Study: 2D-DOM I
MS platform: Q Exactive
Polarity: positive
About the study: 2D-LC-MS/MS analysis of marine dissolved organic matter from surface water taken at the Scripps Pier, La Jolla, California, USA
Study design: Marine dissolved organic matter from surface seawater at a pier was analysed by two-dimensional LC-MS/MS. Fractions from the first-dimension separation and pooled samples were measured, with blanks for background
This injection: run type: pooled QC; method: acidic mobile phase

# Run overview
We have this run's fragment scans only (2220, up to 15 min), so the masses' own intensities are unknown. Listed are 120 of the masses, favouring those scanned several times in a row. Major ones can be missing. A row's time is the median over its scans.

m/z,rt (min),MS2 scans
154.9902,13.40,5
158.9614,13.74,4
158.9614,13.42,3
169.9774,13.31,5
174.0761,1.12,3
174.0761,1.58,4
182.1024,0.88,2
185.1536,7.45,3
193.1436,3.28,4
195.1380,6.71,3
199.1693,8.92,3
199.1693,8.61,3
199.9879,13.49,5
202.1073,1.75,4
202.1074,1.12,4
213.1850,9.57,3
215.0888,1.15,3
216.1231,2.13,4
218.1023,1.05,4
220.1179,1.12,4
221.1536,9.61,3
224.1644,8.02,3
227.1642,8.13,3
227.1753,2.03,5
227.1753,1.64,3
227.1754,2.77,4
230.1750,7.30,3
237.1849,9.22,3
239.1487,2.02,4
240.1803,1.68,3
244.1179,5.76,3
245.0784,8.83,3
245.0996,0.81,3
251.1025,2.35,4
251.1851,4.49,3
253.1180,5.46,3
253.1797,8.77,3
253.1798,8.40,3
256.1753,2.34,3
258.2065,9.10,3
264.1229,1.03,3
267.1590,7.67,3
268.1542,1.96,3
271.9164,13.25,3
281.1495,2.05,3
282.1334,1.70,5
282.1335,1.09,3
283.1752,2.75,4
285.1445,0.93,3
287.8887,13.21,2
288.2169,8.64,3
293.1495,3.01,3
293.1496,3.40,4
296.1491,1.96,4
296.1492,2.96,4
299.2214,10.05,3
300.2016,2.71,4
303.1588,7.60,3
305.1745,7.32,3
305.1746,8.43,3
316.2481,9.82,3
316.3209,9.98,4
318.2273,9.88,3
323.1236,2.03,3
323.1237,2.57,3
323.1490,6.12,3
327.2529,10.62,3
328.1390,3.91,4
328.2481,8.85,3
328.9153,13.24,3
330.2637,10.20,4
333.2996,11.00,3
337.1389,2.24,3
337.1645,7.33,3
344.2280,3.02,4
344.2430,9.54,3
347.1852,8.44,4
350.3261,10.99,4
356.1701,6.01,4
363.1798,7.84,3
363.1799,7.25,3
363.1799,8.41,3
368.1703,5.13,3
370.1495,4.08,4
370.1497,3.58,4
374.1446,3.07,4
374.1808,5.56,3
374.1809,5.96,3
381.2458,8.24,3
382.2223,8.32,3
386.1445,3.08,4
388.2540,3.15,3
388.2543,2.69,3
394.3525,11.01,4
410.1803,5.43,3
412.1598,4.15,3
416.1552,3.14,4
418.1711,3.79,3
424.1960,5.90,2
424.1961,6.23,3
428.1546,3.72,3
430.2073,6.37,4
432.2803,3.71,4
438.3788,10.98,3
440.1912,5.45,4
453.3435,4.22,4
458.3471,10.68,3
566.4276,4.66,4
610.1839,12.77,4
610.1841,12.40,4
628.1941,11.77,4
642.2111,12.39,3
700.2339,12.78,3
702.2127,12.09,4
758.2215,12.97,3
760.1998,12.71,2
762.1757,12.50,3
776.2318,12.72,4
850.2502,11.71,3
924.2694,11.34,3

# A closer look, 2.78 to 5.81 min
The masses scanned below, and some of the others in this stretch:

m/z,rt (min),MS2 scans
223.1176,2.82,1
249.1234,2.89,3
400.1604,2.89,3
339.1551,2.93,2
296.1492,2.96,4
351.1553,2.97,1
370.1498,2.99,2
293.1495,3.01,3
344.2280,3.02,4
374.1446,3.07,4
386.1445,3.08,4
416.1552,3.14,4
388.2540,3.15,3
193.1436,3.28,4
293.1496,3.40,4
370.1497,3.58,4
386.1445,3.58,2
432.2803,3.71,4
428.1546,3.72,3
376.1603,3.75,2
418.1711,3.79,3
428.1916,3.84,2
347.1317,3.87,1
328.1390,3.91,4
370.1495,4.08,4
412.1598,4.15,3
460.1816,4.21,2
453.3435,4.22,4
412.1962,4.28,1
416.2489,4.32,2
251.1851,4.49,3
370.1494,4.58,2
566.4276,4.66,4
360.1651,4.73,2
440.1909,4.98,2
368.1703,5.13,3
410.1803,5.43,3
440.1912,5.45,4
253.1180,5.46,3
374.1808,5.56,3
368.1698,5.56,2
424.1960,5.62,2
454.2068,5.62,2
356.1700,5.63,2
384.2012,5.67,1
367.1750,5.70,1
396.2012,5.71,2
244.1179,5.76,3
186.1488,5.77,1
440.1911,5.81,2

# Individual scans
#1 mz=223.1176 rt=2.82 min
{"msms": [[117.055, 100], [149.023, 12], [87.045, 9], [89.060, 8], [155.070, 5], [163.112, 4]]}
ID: C9H19O6+; most likely C9H18O6 as [M+H]+. No structure assigned.
Annotated peaks: m/z 155.070 C8H11O3+; m/z 117.055 C5H9O3+; m/z 89.060 C4H9O2+; m/z 87.045 C4H7O2+

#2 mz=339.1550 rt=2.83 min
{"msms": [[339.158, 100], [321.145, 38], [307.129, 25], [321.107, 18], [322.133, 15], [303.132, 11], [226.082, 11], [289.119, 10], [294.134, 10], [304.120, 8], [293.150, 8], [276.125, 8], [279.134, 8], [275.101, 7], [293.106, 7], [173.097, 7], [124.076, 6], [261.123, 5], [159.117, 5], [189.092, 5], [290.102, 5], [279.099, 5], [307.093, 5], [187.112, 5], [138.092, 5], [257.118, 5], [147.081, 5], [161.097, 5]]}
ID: Ion formula C16H23N2O6+; adduct and structure open.
Annotated peaks: m/z 339.158 C16H23N2O6+ precursor; m/z 321.145 C16H21N2O5+ (H2O lost); m/z 307.129 C15H19N2O5+ (CH4O lost); m/z 294.134 C15H20NO5+ (CH3NO lost); m/z 293.150 C15H21N2O4+ (CH2O2 lost); m/z 289.119 C15H17N2O4+; m/z 279.134 C14H19N2O4+ (C2H4O2 lost); m/z 279.099 C13H15N2O5+ (C3H8O lost); m/z 189.092 C12H13O2+; m/z 187.112 C13H15O+; m/z 173.097 C12H13O+; m/z 161.097 C11H13O+; m/z 159.117 C12H15+; m/z 147.081 C10H11O+; m/z 138.092 C8H12NO+; m/z 124.076 C7H10NO+
Ranked candidates for C16H22N2O6 [M+H]+: Pyriferine b, C=C1CCC(OC)C(=O)C1=C(O)C1(C)NC(=O)CCC(N)C(=O)O1 (13%); other (87%)

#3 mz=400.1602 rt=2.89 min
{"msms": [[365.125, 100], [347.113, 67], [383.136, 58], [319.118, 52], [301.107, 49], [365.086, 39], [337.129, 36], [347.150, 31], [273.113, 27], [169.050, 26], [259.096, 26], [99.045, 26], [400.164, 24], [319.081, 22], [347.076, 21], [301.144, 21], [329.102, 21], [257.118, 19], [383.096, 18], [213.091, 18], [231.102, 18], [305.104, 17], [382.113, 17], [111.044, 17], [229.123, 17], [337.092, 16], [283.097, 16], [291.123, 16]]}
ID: C18H26NO9+; most likely C18H22O9 as [M+NH4]+. No structure assigned.
Annotated peaks: m/z 400.164 C18H26NO9+ precursor; m/z 365.125 C18H21O8+ (H2O + NH3 lost); m/z 347.113 C18H19O7+ (2 H2O + NH3 lost); m/z 337.129 C17H21O7+ (CH5NO2 lost); m/z 337.092 C16H17O8+; m/z 329.102 C18H17O6+; m/z 319.118 C17H19O6+; m/z 301.107 C17H17O5+; m/z 291.123 C16H19O5+; m/z 283.097 C17H15O4+; m/z 273.113 C16H17O4+; m/z 259.096 C15H15O4+; m/z 257.118 C16H17O3+; m/z 231.102 C14H15O3+; m/z 229.123 C15H17O2+; m/z 213.091 C14H13O2+; m/z 169.050 C8H9O4+; m/z 111.044 C6H7O2+; m/z 99.045 C5H7O2+

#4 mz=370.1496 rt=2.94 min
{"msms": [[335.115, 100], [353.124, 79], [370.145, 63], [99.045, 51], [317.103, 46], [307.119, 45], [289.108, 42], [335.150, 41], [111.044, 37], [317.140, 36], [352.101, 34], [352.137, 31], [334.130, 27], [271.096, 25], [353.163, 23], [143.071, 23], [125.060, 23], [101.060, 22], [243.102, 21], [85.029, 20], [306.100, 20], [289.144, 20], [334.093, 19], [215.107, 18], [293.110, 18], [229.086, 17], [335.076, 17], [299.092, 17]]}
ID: Losses from the precursor: NH3 to 353.124, 2 H2O to 334.130. Small ions: 143.071 C7H11O3+, 125.060 C7H9O2+, 111.044 C6H7O2+, 101.060 C5H9O2+, 99.045 C5H7O2+, 85.029 C4H5O2+. Formula: undetermined. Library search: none.

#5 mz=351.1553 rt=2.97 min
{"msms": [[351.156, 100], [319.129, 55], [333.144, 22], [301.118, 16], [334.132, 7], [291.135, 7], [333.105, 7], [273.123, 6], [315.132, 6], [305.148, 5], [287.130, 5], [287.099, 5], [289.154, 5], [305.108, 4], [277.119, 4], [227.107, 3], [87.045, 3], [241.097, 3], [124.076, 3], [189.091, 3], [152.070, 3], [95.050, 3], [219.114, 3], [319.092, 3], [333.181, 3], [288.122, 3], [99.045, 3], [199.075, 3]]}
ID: Tentative composition C17H23N2O6+.

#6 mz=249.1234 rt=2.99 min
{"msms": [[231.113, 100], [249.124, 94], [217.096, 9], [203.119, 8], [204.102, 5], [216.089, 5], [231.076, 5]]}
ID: C13H17N2O3+; most likely C13H16N2O3 as [M+H]+. No structure assigned.
Annotated peaks: m/z 249.124 C13H17N2O3+ precursor; m/z 231.113 C13H15N2O2+ (H2O lost); m/z 204.102 C12H14NO2+ (CH3NO lost); m/z 203.119 C12H15N2O+ (CH2O2 lost)
Ranked candidates for C13H16N2O3 [M+H]+: CC1=C(N2CC2)C(=O)C(CCO)=C(N2CC2)C1=O (7%); Cc1c(CO)c2c(n1C)C(=O)C=C(N(C)C)C2=O (7%); other (86%)

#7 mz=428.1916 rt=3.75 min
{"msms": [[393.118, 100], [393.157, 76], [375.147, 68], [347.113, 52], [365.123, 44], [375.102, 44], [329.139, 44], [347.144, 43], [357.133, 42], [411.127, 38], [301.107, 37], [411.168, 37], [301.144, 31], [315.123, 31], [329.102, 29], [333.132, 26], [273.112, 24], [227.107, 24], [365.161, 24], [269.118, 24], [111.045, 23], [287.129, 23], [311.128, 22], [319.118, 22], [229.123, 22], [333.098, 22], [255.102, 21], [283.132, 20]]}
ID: C20H30NO9+; most likely C20H26O9 as [M+NH4]+. No structure assigned.
Annotated peaks: m/z 393.157 C20H25O8+ (H2O + NH3 lost); m/z 365.161 C19H25O7+ (CH5NO2 lost); m/z 365.123 C18H21O8+; m/z 357.133 C20H21O6+; m/z 347.113 C18H19O7+; m/z 333.098 C17H17O7+; m/z 329.139 C19H21O5+; m/z 329.102 C18H17O6+; m/z 319.118 C17H19O6+; m/z 315.123 C18H19O5+; m/z 311.128 C19H19O4+; m/z 301.144 C18H21O4+; m/z 301.107 C17H17O5+; m/z 287.129 C17H19O4+; m/z 269.118 C17H17O3+; m/z 229.123 C15H17O2+; m/z 227.107 C15H15O2+; m/z 111.045 C6H7O2+

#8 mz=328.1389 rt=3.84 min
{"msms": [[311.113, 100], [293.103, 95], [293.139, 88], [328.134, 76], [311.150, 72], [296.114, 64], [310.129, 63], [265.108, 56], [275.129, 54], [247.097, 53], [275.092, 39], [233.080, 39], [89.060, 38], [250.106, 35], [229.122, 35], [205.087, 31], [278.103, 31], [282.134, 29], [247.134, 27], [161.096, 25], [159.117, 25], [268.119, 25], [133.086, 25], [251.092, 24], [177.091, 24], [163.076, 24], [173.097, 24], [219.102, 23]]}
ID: Losses from the precursor: NH3 to 311.113, H2O to 310.129, CH4O to 296.114, H2O + NH3 to 293.103. Small ions: 159.117 C12H15+, 133.086 C6H13O3+, 89.060 C4H9O2+. Commonly read as 133.086 (polyethylene glycol unit), 89.060 (polyethylene glycol unit), though other structures fit. Formula: undetermined. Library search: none.

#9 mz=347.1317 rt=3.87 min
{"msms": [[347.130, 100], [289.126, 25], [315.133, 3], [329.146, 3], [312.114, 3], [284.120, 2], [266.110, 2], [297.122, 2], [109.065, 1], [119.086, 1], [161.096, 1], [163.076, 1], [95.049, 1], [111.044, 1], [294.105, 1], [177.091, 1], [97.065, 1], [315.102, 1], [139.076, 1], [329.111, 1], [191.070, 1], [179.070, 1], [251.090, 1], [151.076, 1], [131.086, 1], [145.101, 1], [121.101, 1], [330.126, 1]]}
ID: Small ions: 139.076 C8H11O2+, 119.086 C9H11+, 111.044 C6H7O2+, 109.065 C7H9O+, 97.065 C6H9O+, 95.049 C6H7O+. Formula: undetermined. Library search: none.

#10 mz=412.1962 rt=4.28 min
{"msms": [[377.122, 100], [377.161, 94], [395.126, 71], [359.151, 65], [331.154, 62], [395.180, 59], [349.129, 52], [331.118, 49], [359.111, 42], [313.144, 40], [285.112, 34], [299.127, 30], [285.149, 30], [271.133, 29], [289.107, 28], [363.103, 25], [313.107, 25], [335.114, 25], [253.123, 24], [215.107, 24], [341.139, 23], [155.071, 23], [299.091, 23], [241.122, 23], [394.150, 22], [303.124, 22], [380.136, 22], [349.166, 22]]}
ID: C20H30NO8+; most likely C20H26O8 as [M+NH4]+. No structure assigned.
Annotated peaks: m/z 377.161 C20H25O7+ (H2O + NH3 lost); m/z 349.166 C19H25O6+ (CH5NO2 lost); m/z 349.129 C18H21O7+; m/z 341.139 C20H21O5+; m/z 335.114 C17H19O7+; m/z 331.154 C19H23O5+; m/z 331.118 C18H19O6+; m/z 313.144 C19H21O4+; m/z 313.107 C18H17O5+; m/z 303.124 C17H19O5+; m/z 285.149 C18H21O3+; m/z 285.112 C17H17O4+; m/z 271.133 C17H19O3+; m/z 253.123 C17H17O2+; m/z 215.107 C14H15O2+; m/z 155.071 C8H11O3+

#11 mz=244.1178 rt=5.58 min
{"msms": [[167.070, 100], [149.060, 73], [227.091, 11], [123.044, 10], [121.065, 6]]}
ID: C11H18NO5+; most likely C11H14O5 as [M+NH4]+. No structure assigned.
Annotated peaks: m/z 227.091 C11H15O5+ (NH3 lost); m/z 167.070 C9H11O3+ (C2H7NO2 lost); m/z 149.060 C9H9O2+; m/z 123.044 C7H7O2+; m/z 121.065 C8H9O+
Ranked candidates for C11H14O5 [M+NH4]+: CC(=O)OC12COC3OC4CC(CC1O4)C32 (14%); CC(=O)OC1COC2OCC3=CC(O)C1C32 (8%); other (78%)

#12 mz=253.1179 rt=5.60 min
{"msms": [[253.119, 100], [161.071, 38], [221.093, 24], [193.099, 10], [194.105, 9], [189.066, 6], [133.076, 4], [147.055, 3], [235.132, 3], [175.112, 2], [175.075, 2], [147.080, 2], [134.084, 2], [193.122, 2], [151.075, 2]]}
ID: C12H17N2O4+; most likely C12H16N2O4 as [M+H]+. No structure assigned.
Annotated peaks: m/z 253.119 C12H17N2O4+ precursor; m/z 221.093 C11H13N2O3+ (CH4O lost); m/z 194.105 C10H14N2O2+•; m/z 193.099 C10H13N2O2+ (C2H4O2 lost); m/z 189.066 C10H9N2O2+; m/z 175.075 C11H11O2+ (CH6N2O2 lost); m/z 161.071 C9H9N2O+ (C3H8O3 lost); m/z 151.075 C9H11O2+; m/z 147.080 C10H11O+; m/z 147.055 C8H7N2O+; m/z 133.076 C8H9N2+
Ranked candidates for C12H16N2O4 [M+H]+: methyl 3-[5-(3-methoxy-3-oxopropyl)pyrazin-2-yl]propanoate, COC(=O)CCc1cnc(CCC(=O)OC)cn1 (11%); other (89%)

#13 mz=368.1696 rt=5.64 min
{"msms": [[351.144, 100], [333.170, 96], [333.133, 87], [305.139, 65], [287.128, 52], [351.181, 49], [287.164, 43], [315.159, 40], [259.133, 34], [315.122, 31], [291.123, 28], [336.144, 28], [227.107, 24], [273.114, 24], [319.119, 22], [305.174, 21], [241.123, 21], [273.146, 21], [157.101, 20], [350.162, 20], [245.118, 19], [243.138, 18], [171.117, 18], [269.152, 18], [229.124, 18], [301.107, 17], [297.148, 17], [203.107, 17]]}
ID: Ion formula C18H26NO7+; adduct and structure open.
Annotated peaks: m/z 351.144 C18H23O7+ (NH3 lost); m/z 336.144 C17H22NO6+ (CH4O lost); m/z 319.119 C17H19O6+; m/z 305.139 C17H21O5+ (CH5NO2 lost); m/z 301.107 C17H17O5+; m/z 291.123 C16H19O5+ (C2H7NO2 lost); m/z 287.128 C17H19O4+; m/z 273.114 C16H17O4+; m/z 259.133 C16H19O3+; m/z 245.118 C15H17O3+; m/z 243.138 C16H19O2+; m/z 241.123 C16H17O2+; m/z 227.107 C15H15O2+; m/z 203.107 C13H15O2+; m/z 171.117 C13H15+; m/z 157.101 C12H13+

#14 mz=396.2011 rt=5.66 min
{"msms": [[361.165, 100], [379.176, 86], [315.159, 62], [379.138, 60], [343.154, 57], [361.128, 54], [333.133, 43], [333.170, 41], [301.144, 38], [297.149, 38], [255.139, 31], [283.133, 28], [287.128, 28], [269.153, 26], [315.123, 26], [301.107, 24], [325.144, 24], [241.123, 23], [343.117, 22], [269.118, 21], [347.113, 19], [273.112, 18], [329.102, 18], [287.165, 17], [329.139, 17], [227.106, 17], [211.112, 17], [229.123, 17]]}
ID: C20H30NO7+; most likely C20H26O7 as [M+NH4]+. No structure assigned.
Annotated peaks: m/z 379.176 C20H27O7+ (NH3 lost); m/z 361.165 C20H25O6+ (H2O + NH3 lost); m/z 343.154 C20H23O5+ (2 H2O + NH3 lost); m/z 333.170 C19H25O5+ (CH5NO2 lost); m/z 329.139 C19H21O5+; m/z 325.144 C20H21O4+; m/z 315.159 C19H23O4+; m/z 315.123 C18H19O5+; m/z 301.144 C18H21O4+; m/z 301.107 C17H17O5+; m/z 297.149 C19H21O3+; m/z 287.165 C18H23O3+; m/z 287.128 C17H19O4+; m/z 283.133 C18H19O3+; m/z 269.118 C17H17O3+; m/z 255.139 C17H19O2+; m/z 229.123 C15H17O2+; m/z 211.112 C15H15O+

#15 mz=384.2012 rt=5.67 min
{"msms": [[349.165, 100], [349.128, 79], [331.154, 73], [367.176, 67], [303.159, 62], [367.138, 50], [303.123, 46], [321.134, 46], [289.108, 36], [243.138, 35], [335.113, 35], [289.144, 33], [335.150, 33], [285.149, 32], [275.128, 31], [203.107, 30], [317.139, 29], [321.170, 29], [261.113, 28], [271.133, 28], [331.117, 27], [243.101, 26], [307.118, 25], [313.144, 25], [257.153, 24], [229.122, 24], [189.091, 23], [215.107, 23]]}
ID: C19H30NO7+; most likely C19H26O7 as [M+NH4]+. No structure assigned.
Annotated peaks: m/z 367.176 C19H27O7+ (NH3 lost); m/z 349.165 C19H25O6+ (H2O + NH3 lost); m/z 335.150 C18H23O6+; m/z 331.154 C19H23O5+ (2 H2O + NH3 lost); m/z 321.170 C18H25O5+ (CH5NO2 lost); m/z 321.134 C17H21O6+; m/z 317.139 C18H21O5+; m/z 313.144 C19H21O4+; m/z 307.118 C16H19O6+; m/z 303.159 C18H23O4+; m/z 303.123 C17H19O5+; m/z 289.144 C17H21O4+; m/z 289.108 C16H17O5+; m/z 285.149 C18H21O3+; m/z 275.128 C16H19O4+; m/z 257.153 C17H21O2+; m/z 243.138 C16H19O2+; m/z 203.107 C13H15O2+; m/z 189.091 C12H13O2+

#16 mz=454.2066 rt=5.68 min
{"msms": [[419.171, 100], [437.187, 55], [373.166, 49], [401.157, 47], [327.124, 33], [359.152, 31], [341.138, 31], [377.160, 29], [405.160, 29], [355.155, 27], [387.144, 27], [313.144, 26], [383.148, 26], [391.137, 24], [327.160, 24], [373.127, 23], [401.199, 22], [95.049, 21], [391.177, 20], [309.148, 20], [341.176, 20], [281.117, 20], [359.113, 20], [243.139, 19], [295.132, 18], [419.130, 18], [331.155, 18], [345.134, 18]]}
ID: C22H32NO9+; most likely C22H28O9 as [M+NH4]+. No structure assigned.
Annotated peaks: m/z 419.171 C22H27O8+ (H2O + NH3 lost); m/z 391.177 C21H27O7+ (CH5NO2 lost); m/z 387.144 C21H23O7+; m/z 377.160 C20H25O7+ (C2H7NO2 lost); m/z 373.166 C21H25O6+; m/z 359.113 C19H19O7+; m/z 355.155 C21H23O5+; m/z 345.134 C19H21O6+; m/z 341.176 C21H25O4+; m/z 331.155 C19H23O5+; m/z 327.160 C20H23O4+; m/z 327.124 C19H19O5+; m/z 313.144 C19H21O4+; m/z 243.139 C16H19O2+; m/z 95.049 C6H7O+

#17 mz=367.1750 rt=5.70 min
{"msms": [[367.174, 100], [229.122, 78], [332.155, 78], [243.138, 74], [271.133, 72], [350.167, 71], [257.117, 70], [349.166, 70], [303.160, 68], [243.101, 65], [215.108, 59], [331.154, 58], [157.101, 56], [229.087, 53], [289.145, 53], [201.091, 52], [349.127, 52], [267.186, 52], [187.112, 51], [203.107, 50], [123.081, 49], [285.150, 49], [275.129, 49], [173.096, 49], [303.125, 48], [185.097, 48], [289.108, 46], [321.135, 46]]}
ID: Ion formula C19H27O7+; adduct and structure open.
Annotated peaks: m/z 367.174 C19H27O7+ precursor; m/z 349.166 C19H25O6+ (H2O lost); m/z 321.135 C17H21O6+ (C2H6O lost); m/z 303.160 C18H23O4+ (CH2O2 + H2O lost); m/z 289.145 C17H21O4+ (C2H6O3 lost); m/z 289.108 C16H17O5+; m/z 285.150 C18H21O3+; m/z 275.129 C16H19O4+ (C3H8O3 lost); m/z 271.133 C17H19O3+; m/z 243.138 C16H19O2+; m/z 229.122 C15H17O2+; m/z 215.108 C14H15O2+; m/z 203.107 C13H15O2+; m/z 201.091 C13H13O2+; m/z 187.112 C13H15O+; m/z 185.097 C13H13O+; m/z 173.096 C12H13O+; m/z 157.101 C12H13+; m/z 123.081 C8H11O+

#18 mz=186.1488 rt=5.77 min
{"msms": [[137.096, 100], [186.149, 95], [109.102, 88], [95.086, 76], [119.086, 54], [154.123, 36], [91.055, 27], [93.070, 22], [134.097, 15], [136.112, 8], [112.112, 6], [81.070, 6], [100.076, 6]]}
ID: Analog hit: gabapentin | NCC1(CC(=O)O)CCCCC1 | [M+H]+ | delta +14.0157 | +CH2. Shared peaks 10, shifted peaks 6. Likely C10H19NO2, observed as [M+H]+. The scaffold is a hypothesis.
Annotated peaks: m/z 186.149 C10H20NO2+ precursor; m/z 154.123 C9H16NO+ (CH4O lost); m/z 137.096 C9H13O+; m/z 136.112 C9H14N+; m/z 119.086 C9H11+; m/z 112.112 C7H14N+ (C3H6O2 lost); m/z 109.102 C8H13+ (C2H7NO2 lost); m/z 95.086 C7H11+ (C3H9NO2 lost); m/z 93.070 C7H9+; m/z 91.055 C7H7+; m/z 81.070 C6H9+

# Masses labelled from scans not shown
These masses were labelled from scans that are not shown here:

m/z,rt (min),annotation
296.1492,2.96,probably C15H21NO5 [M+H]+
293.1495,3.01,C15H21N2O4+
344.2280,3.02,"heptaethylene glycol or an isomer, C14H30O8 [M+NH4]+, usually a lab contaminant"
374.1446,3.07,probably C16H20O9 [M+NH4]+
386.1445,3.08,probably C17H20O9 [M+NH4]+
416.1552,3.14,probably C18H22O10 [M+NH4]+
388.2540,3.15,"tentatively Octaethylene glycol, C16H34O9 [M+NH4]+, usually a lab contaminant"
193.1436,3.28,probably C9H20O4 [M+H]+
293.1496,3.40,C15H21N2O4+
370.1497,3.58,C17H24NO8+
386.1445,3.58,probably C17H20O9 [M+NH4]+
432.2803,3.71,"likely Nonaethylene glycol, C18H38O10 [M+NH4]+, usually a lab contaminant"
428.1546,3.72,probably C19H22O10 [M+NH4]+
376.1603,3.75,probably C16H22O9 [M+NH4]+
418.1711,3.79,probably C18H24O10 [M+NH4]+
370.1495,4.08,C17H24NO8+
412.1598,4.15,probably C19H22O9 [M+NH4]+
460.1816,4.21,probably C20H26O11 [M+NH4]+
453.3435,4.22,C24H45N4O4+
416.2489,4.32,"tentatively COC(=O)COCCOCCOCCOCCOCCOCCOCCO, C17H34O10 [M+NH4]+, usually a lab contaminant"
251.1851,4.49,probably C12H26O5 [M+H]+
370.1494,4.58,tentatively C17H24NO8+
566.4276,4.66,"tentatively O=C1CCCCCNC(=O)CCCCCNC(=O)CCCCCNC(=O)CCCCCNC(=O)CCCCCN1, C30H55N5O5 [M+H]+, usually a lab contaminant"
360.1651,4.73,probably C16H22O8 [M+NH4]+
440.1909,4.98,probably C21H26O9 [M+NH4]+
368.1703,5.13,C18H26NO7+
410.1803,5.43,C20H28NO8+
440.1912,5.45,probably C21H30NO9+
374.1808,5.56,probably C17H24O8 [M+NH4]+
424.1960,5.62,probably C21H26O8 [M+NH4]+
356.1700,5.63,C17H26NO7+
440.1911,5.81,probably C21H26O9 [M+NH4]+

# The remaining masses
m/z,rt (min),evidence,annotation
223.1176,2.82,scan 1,probably C9H18O6 [M+H]+
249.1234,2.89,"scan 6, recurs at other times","probably C13H16N2O3 [M+H]+ (perhaps background, or a peak's tail)"
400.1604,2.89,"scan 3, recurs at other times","probably C18H22O9 [M+NH4]+ (perhaps background, or a peak's tail)"
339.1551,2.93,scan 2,C16H23N2O6+
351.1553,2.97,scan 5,tentatively C17H23N2O6+
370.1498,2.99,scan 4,unknown
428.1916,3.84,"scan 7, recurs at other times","probably C20H26O9 [M+NH4]+ (perhaps background, or a peak's tail)"
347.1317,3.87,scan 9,unknown
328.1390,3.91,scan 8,unknown
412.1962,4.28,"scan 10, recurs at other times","probably C20H26O8 [M+NH4]+ (perhaps background, or a peak's tail)"
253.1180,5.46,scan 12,probably C12H16N2O4 [M+H]+
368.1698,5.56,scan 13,C18H26NO7+
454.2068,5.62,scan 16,probably C22H28O9 [M+NH4]+
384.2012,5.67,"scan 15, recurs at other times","probably C19H26O7 [M+NH4]+ (perhaps background, or a peak's tail)"
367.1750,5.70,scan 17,C19H27O7+
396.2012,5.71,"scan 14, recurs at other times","probably C20H26O7 [M+NH4]+ (perhaps background, or a peak's tail)"
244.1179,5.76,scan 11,probably C11H14O5 [M+NH4]+
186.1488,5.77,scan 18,probably C10H19NO2 [M+H]+